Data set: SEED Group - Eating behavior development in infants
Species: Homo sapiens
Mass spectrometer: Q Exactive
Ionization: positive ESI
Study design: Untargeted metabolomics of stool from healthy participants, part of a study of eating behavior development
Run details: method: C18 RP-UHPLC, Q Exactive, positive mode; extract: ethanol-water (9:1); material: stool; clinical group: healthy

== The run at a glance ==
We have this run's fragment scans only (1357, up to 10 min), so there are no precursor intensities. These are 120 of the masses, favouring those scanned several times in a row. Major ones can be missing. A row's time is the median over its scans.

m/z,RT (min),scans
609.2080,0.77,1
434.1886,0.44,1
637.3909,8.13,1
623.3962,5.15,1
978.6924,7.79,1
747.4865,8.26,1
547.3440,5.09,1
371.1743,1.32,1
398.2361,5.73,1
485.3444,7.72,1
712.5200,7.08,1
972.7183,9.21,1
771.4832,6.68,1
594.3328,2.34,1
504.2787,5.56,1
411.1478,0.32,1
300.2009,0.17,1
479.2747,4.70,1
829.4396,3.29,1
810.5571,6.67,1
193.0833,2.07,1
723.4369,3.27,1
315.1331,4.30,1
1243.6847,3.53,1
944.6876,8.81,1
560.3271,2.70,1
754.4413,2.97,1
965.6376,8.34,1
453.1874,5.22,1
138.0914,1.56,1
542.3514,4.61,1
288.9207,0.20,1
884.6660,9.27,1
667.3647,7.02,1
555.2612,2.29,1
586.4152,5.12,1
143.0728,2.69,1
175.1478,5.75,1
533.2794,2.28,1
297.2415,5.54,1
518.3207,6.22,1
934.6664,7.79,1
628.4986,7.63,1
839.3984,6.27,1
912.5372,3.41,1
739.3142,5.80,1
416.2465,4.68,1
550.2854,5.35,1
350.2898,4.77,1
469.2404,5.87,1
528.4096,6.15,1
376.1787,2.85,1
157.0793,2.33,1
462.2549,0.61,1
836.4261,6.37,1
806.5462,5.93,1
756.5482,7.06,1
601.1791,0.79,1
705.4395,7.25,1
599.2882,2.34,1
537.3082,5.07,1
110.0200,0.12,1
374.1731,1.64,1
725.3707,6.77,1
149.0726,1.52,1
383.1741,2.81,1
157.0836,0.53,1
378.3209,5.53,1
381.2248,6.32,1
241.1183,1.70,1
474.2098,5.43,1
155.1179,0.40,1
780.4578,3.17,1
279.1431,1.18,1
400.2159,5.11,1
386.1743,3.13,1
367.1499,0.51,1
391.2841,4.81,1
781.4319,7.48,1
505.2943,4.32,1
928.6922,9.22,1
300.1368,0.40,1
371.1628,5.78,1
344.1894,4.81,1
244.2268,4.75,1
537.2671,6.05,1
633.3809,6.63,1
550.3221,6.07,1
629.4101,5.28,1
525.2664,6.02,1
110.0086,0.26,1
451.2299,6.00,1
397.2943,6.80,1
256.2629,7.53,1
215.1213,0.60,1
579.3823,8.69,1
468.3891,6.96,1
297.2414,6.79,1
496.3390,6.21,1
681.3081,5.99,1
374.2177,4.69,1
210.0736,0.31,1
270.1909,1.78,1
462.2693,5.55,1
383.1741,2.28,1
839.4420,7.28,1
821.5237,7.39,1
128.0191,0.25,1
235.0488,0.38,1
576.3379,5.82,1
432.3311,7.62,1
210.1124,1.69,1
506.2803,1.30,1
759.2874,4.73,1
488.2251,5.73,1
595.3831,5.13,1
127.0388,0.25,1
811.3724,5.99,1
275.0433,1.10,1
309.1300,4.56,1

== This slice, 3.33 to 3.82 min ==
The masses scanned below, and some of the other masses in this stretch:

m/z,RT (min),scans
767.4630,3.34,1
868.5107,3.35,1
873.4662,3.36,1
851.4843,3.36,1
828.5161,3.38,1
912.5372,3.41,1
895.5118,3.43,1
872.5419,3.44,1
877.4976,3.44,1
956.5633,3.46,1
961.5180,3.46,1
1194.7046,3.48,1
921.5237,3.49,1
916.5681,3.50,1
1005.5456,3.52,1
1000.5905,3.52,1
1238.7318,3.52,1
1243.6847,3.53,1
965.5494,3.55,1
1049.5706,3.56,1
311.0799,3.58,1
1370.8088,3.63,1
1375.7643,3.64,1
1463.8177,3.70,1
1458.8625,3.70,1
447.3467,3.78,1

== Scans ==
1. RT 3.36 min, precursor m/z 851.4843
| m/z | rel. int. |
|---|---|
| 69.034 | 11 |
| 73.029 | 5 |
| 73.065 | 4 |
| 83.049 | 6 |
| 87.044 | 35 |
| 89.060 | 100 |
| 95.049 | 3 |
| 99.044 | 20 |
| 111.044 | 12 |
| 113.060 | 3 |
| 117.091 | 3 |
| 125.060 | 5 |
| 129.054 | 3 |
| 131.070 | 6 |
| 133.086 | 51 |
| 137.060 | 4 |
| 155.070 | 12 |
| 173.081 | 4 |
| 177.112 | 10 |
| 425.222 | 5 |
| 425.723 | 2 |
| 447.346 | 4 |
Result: Tentatively Nonaethylene glycol, OCCOCCOCCOCCOCCOCCOCCOCCOCCO (C18H38O10, [2M+Na]+). Another ion of the same compound would help confirm this. Estimated probability 0.65.
Peak assignments: m/z 69.034 C4H5O+; m/z 73.029 C3H5O2+; m/z 73.065 C4H9O+; m/z 83.049 C5H7O+; m/z 87.044 C4H7O2+; m/z 89.060 C4H9O2+; m/z 99.044 C5H7O2+; m/z 111.044 C6H7O2+; m/z 125.060 C7H9O2+; m/z 131.070 C6H11O3+; m/z 155.070 C8H11O3+; m/z 177.112 C8H17O4+

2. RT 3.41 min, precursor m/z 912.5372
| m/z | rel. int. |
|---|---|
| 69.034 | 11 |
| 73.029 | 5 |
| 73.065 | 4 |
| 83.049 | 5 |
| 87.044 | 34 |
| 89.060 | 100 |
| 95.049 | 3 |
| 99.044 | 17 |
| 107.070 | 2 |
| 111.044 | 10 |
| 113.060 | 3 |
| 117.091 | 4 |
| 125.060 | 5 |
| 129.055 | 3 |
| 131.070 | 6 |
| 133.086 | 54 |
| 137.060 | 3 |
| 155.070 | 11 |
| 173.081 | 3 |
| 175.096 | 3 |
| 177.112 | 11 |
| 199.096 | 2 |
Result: Small ions: 131.070 C6H11O3+, 89.060 C4H9O2+, 87.044 C4H7O2+, 69.034 C4H5O+. Commonly read as 89.060 (polyethylene glycol unit), though other structures fit.

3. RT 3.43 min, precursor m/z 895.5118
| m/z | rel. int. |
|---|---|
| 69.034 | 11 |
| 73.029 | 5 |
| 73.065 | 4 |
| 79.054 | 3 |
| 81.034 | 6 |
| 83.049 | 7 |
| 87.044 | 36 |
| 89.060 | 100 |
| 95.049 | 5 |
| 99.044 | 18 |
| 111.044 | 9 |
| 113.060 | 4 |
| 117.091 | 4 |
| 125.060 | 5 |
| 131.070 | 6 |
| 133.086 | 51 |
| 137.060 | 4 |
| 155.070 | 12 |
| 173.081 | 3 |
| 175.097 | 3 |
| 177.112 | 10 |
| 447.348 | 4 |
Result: Small ions: 155.070 C8H11O3+, 131.070 C6H11O3+, 99.044 C5H7O2+, 95.049 C6H7O+, 89.060 C4H9O2+, 87.044 C4H7O2+, 83.049 C5H7O+, 81.034 C5H5O+, 73.029 C3H5O2+, 69.034 C4H5O+. Commonly read as 89.060 (polyethylene glycol unit), though other structures fit.

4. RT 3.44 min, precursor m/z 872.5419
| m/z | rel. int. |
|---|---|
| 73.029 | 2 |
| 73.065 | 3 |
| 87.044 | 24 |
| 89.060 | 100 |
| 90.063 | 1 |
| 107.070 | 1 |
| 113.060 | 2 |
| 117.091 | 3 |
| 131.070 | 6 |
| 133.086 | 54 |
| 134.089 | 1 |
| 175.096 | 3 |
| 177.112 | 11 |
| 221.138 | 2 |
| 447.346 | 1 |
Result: Likely OCCOCCOCCOCCOCCOCCOCCOCCOCCOCCOCCOCCOCCOCCOCCOCCOCCOCCOCCO (C38H78O20, [M+NH4]+). Estimated probability 0.73.
Structure candidates for C38H78O20 [M+NH4]+, most likely first: OCCOCCOCCOCCOCCOCCOCCOCCOCCOCCOCCOCCOCCOCCOCCOCCOCCOCCOCCO (0.73); none of these (0.27)
Peak assignments: m/z 87.044 C4H7O2+; m/z 89.060 C4H9O2+; m/z 131.070 C6H11O3+; m/z 177.112 C8H17O4+

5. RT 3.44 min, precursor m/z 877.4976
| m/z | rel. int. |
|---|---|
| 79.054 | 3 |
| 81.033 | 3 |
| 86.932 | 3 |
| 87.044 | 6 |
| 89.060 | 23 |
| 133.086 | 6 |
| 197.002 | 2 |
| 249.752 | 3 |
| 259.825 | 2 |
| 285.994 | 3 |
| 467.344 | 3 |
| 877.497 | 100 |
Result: Appears at about the same time as scan 4, and the two masses fit one molecule, C38H78O20, as [M+NH4]+ there and [M+Na]+ here. Tentatively OCCOCCOCCOCCOCCOCCOCCOCCOCCOCCOCCOCCOCCOCCOCCOCCOCCOCCOCCO (C38H78O20, [M+Na]+). Estimated probability 0.68. Class: Organooxygen compounds. Another ion of the same compound would help confirm this.
Peak assignments: m/z 79.054 C6H7+; m/z 81.033 C5H5O+; m/z 87.044 C4H7O2+; m/z 89.060 C4H9O2+; m/z 877.497 C38H78NaO20+ (precursor)

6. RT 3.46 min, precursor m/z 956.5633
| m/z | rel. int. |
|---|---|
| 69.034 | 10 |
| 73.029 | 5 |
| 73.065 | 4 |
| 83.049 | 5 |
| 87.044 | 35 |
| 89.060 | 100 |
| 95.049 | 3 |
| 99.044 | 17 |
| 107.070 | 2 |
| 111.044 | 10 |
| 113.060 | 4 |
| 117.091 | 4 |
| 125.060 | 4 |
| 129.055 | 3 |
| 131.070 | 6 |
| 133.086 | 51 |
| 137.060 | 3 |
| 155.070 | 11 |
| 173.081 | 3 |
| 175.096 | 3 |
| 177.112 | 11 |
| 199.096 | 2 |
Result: Best ion formula, uncertain: C42H86NO22+. Estimated probability 0.56.
Structure candidates for C42H82O22 [M+NH4]+, most likely first: OCCOCCOCCOCCOCCOCCOCCOCCOCCOC1COC2C(OCCOCCOCCOCCOCCOCCOCCOCCOCCO)COC12 (in silico) (0.11); none of these (0.89)
Peak assignments: m/z 69.034 C4H5O+; m/z 73.029 C3H5O2+; m/z 73.065 C4H9O+; m/z 83.049 C5H7O+; m/z 87.044 C4H7O2+; m/z 89.060 C4H9O2+; m/z 99.044 C5H7O2+; m/z 111.044 C6H7O2+; m/z 125.060 C7H9O2+; m/z 131.070 C6H11O3+; m/z 155.070 C8H11O3+; m/z 177.112 C8H17O4+

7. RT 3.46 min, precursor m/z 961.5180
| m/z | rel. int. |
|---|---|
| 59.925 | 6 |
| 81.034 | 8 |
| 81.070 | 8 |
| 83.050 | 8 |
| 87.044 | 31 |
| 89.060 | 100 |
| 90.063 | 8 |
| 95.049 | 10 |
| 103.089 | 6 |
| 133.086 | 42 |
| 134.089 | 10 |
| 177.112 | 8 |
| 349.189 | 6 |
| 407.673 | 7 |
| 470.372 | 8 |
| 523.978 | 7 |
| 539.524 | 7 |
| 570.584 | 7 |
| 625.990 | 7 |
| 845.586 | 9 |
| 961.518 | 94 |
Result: Small ions: 89.060 C4H9O2+, 87.044 C4H7O2+, 83.050 C5H7O+, 81.070 C6H9+, 81.034 C5H5O+. Commonly read as 89.060 (polyethylene glycol unit), though other structures fit.

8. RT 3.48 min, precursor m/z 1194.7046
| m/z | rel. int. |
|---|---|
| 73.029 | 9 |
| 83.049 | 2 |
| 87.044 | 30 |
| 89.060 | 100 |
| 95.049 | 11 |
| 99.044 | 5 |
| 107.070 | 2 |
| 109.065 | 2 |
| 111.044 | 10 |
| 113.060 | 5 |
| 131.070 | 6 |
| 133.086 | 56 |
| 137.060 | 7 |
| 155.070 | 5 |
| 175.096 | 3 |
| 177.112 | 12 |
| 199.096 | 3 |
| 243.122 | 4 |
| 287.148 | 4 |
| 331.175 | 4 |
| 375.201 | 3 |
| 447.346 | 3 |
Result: Likely formula C26H52O14 ([2M+NH4]+, ion C52H108NO28+). Another ion of the same compound would help confirm this. Estimated probability 0.81.
Peak assignments: m/z 73.029 C3H5O2+; m/z 87.044 C4H7O2+; m/z 89.060 C4H9O2+; m/z 95.049 C6H7O+; m/z 99.044 C5H7O2+; m/z 111.044 C6H7O2+; m/z 113.060 C6H9O2+; m/z 131.070 C6H11O3+; m/z 137.060 C8H9O2+; m/z 155.070 C8H11O3+; m/z 177.112 C8H17O4+; m/z 287.148 C14H23O6+

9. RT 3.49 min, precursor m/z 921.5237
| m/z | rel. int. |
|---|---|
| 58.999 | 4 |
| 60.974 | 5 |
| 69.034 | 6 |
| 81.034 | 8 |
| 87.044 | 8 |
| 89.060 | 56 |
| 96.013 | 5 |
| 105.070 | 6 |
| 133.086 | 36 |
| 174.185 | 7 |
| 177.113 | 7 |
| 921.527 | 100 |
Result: Tentatively OCCOCCOCCOCCOCCOCCOCCOCCOCCOCCOCCOCCOCCOCCOCCOCCOCCOCCOCCOCCO (C40H82O21, [M+Na]+). A better scan would help confirm this. Estimated probability 0.60.
Structure candidates for C40H82O21 [M+Na]+, most likely first: OCCOCCOCCOCCOCCOCCOCCOCCOCCOCCOCCOCCOCCOCCOCCOCCOCCOCCOCCOCCO (0.60); none of these (0.40)
Peak assignments: m/z 69.034 C4H5O+; m/z 81.034 C5H5O+; m/z 87.044 C4H7O2+; m/z 89.060 C4H9O2+; m/z 105.070 C8H9+; m/z 921.527 C40H82NaO21+ (precursor)

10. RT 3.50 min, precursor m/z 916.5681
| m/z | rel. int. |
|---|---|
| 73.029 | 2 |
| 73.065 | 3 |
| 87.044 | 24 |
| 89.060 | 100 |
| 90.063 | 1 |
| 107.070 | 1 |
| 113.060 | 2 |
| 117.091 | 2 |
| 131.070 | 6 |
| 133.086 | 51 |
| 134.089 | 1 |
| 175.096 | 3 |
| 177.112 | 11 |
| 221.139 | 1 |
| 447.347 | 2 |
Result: Comes out with scan 9, and together they fit one molecule, C40H82O21, as [M+Na]+ there and [M+NH4]+ here. Likely OCCOCCOCCOCCOCCOCCOCCOCCOCCOCCOCCOCCOCCOCCOCCOCCOCCOCCOCCOCCO (C40H82O21, [M+NH4]+). Estimated probability 0.77.
Structure candidates for C40H82O21 [M+NH4]+, most likely first: OCCOCCOCCOCCOCCOCCOCCOCCOCCOCCOCCOCCOCCOCCOCCOCCOCCOCCOCCOCCO (0.77); none of these (0.23)
Peak assignments: m/z 87.044 C4H7O2+; m/z 89.060 C4H9O2+; m/z 131.070 C6H11O3+; m/z 177.112 C8H17O4+

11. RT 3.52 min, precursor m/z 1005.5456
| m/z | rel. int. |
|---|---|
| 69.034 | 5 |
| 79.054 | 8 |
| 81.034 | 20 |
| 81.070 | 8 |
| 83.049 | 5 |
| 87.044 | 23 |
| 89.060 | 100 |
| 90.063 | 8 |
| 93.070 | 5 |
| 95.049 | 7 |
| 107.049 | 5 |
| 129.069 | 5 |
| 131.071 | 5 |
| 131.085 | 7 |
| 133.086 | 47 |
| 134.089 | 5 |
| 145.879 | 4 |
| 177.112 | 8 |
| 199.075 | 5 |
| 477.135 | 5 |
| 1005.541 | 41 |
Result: Small ions: 131.085 C10H11+, 131.071 C6H11O3+, 95.049 C6H7O+, 93.070 C7H9+, 89.060 C4H9O2+, 87.044 C4H7O2+, 81.070 C6H9+, 81.034 C5H5O+, 79.054 C6H7+, 69.034 C4H5O+. Commonly read as 89.060 (polyethylene glycol unit), though other structures fit.

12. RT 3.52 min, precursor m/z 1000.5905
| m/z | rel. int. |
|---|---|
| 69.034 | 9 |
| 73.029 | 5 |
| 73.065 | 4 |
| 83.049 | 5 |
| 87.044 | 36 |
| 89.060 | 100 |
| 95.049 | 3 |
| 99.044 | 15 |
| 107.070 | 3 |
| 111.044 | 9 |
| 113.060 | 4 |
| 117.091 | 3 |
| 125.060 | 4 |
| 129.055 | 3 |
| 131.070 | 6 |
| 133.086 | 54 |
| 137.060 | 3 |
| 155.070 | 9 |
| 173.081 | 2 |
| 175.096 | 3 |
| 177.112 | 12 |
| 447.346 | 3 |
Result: Small ions: 131.070 C6H11O3+, 89.060 C4H9O2+, 87.044 C4H7O2+, 73.029 C3H5O2+, 69.034 C4H5O+. Commonly read as 89.060 (polyethylene glycol unit), though other structures fit.

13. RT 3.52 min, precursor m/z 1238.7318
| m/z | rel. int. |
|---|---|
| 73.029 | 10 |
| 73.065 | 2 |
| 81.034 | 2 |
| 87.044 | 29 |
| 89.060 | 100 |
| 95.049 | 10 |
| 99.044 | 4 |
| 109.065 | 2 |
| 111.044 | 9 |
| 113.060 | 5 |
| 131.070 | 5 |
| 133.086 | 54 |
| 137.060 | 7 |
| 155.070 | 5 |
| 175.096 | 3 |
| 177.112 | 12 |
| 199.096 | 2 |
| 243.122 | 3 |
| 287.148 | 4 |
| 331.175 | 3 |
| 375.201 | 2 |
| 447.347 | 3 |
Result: Small ions: 131.070 C6H11O3+, 89.060 C4H9O2+, 87.044 C4H7O2+, 73.029 C3H5O2+. Commonly read as 89.060 (polyethylene glycol unit), though other structures fit.

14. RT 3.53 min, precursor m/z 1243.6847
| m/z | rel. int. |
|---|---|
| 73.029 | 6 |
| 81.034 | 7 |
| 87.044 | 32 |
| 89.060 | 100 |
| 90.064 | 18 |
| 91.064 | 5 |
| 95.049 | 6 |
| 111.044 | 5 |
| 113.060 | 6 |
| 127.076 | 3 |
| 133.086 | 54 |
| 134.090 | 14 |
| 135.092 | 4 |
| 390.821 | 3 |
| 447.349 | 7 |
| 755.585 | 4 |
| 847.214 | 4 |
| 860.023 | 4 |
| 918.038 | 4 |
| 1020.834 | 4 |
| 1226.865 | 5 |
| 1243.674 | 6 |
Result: Small ions: 113.060 C6H9O2+, 95.049 C6H7O+, 89.060 C4H9O2+, 87.044 C4H7O2+, 81.034 C5H5O+, 73.029 C3H5O2+. Commonly read as 89.060 (polyethylene glycol unit), though other structures fit.

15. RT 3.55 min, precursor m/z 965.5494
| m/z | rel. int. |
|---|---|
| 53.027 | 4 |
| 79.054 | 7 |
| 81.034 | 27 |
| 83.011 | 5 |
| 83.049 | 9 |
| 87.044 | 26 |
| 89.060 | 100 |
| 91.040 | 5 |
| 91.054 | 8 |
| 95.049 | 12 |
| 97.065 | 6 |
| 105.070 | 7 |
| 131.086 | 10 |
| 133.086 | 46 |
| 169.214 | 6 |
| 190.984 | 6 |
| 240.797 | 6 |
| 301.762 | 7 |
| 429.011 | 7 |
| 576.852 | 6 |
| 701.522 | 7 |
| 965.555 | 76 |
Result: Likely formula C22H42O11 ([2M+H]+, ion C44H85O22+). Another ion of the same compound would help confirm this. Estimated probability 0.81.
Peak assignments: m/z 79.054 C6H7+; m/z 81.034 C5H5O+; m/z 83.049 C5H7O+; m/z 87.044 C4H7O2+; m/z 89.060 C4H9O2+; m/z 91.054 C7H7+; m/z 95.049 C6H7O+; m/z 97.065 C6H9O+; m/z 105.070 C8H9+; m/z 131.086 C10H11+; m/z 701.522 C39H73O10+; m/z 965.555 C44H85O22+ (precursor)

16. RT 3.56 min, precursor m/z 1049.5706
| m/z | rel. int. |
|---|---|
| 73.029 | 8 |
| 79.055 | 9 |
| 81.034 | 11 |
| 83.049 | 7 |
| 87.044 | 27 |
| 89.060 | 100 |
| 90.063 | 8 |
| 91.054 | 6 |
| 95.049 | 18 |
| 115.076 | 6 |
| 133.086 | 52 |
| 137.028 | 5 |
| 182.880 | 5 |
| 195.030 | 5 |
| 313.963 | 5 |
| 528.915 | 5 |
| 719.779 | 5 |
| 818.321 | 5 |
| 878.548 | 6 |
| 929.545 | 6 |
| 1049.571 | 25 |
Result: Small ions: 115.076 C6H11O2+, 95.049 C6H7O+, 91.054 C7H7+, 89.060 C4H9O2+, 87.044 C4H7O2+, 83.049 C5H7O+, 81.034 C5H5O+, 79.055 C6H7+, 73.029 C3H5O2+. Commonly read as 89.060 (polyethylene glycol unit), though other structures fit.

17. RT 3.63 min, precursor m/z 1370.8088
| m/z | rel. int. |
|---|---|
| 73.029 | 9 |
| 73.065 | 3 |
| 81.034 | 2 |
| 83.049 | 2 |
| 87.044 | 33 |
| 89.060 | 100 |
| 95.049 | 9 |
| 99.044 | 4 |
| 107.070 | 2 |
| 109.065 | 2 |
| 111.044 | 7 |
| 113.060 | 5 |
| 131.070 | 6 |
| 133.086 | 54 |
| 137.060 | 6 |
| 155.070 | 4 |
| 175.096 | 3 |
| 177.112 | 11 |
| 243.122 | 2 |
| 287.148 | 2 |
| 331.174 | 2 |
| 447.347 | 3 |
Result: Small ions: 89.060 C4H9O2+, 87.044 C4H7O2+, 73.029 C3H5O2+. Commonly read as 89.060 (polyethylene glycol unit), though other structures fit.

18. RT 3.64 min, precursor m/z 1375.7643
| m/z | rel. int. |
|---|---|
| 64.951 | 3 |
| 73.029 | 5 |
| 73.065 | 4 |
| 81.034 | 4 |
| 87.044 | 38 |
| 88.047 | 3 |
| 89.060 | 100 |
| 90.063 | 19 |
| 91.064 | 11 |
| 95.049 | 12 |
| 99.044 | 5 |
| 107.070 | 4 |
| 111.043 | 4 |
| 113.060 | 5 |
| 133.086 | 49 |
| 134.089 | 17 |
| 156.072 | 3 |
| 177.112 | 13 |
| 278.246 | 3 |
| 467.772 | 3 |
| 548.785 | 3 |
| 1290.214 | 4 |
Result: Small ions: 89.060 C4H9O2+, 87.044 C4H7O2+, 73.029 C3H5O2+. Commonly read as 89.060 (polyethylene glycol unit), though other structures fit.

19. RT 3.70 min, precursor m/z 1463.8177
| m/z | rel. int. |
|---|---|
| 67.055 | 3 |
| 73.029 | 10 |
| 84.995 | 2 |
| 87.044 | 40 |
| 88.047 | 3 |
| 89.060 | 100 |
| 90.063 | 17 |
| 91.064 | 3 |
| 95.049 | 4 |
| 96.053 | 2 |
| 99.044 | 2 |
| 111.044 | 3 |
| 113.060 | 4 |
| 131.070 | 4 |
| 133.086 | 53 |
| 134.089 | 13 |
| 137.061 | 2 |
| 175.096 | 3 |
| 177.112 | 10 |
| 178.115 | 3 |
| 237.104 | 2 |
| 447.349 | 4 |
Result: Small ions: 89.060 C4H9O2+, 87.044 C4H7O2+, 73.029 C3H5O2+. Commonly read as 89.060 (polyethylene glycol unit), though other structures fit.

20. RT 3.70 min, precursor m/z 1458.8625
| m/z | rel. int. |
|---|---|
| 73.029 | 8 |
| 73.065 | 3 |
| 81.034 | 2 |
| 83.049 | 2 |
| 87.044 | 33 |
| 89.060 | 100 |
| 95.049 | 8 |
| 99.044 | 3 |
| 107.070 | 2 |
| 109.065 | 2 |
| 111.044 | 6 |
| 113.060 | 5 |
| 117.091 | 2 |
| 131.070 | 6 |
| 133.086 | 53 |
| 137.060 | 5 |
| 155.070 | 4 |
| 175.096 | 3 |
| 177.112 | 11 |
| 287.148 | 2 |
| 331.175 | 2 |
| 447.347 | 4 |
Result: Small ions: 89.060 C4H9O2+, 87.044 C4H7O2+, 73.029 C3H5O2+. Commonly read as 89.060 (polyethylene glycol unit), though other structures fit.

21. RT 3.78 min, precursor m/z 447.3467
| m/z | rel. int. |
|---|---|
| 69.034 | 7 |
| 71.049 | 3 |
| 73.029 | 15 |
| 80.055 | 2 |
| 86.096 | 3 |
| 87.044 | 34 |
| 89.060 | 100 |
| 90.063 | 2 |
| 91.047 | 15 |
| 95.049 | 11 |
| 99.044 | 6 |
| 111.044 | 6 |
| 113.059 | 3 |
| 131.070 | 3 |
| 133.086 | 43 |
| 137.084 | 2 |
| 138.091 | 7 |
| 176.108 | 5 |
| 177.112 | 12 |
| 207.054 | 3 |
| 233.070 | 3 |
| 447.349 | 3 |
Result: Small ions: 138.091 C8H12NO+, 99.044 C5H7O2+, 95.049 C6H7O+, 89.060 C4H9O2+, 87.044 C4H7O2+, 73.029 C3H5O2+, 69.034 C4H5O+. Commonly read as 89.060 (polyethylene glycol unit), though other structures fit.

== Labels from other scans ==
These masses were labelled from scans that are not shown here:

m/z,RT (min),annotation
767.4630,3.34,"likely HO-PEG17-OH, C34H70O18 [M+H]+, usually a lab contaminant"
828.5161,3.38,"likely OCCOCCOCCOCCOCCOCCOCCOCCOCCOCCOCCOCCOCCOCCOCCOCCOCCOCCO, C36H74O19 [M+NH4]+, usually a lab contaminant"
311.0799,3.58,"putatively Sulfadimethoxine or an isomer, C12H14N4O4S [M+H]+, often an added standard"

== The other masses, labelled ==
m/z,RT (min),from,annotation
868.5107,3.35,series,"probably an ethoxylated polymer, one of a series 44.026 Da apart in neutral mass"
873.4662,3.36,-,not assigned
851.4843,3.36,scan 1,"tentatively Nonaethylene glycol, C18H38O10 [2M+Na]+, usually a lab contaminant"
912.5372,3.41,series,"probably an ethoxylated polymer, one of a series 44.026 Da apart in neutral mass"
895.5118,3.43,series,"probably an ethoxylated polymer, one of a series 44.026 Da apart in neutral mass"
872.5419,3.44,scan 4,"likely OCCOCCOCCOCCOCCOCCOCCOCCOCCOCCOCCOCCOCCOCCOCCOCCOCCOCCOCCO, C38H78O20 [M+NH4]+, usually a lab contaminant"
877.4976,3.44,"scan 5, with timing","probably [M+Na]+ of the molecule that gives 872.5419 (C38H78O20), usually a lab contaminant"
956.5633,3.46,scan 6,"tentatively C42H86NO22+, in a PEG-type series, so probably a contaminant"
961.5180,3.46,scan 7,not assigned
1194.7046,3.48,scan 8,probably C26H52O14 [2M+NH4]+
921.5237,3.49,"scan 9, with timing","probably [M+Na]+ of the molecule that gives 916.5681 (C40H82O21), usually a lab contaminant"
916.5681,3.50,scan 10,"likely OCCOCCOCCOCCOCCOCCOCCOCCOCCOCCOCCOCCOCCOCCOCCOCCOCCOCCOCCOCCO, C40H82O21 [M+NH4]+, usually a lab contaminant"
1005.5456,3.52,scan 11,not assigned
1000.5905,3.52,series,"probably an ethoxylated polymer, one of a series 44.026 Da apart in neutral mass"
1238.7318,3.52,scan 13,not assigned
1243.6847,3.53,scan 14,not assigned
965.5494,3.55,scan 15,probably C22H42O11 [2M+H]+
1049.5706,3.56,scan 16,not assigned
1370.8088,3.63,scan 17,not assigned
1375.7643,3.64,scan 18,not assigned
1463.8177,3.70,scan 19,not assigned
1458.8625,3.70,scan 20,not assigned
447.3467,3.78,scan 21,not assigned

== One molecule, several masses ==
- At 3.44 min, 2 masses probably come from one molecule, likely OCCOCCOCCOCCOCCOCCOCCOCCOCCOCCOCCOCCOCCOCCOCCOCCOCCOCCOCCO (C38H78O20), usually a lab contaminant: 872.5419 [M+NH4]+ and 877.4976 [M+Na]+.
- At 3.50 min, 2 masses probably come from one molecule, likely OCCOCCOCCOCCOCCOCCOCCOCCOCCOCCOCCOCCOCCOCCOCCOCCOCCOCCOCCOCCO (C40H82O21), usually a lab contaminant: 916.5681 [M+NH4]+ and 921.5237 [M+Na]+.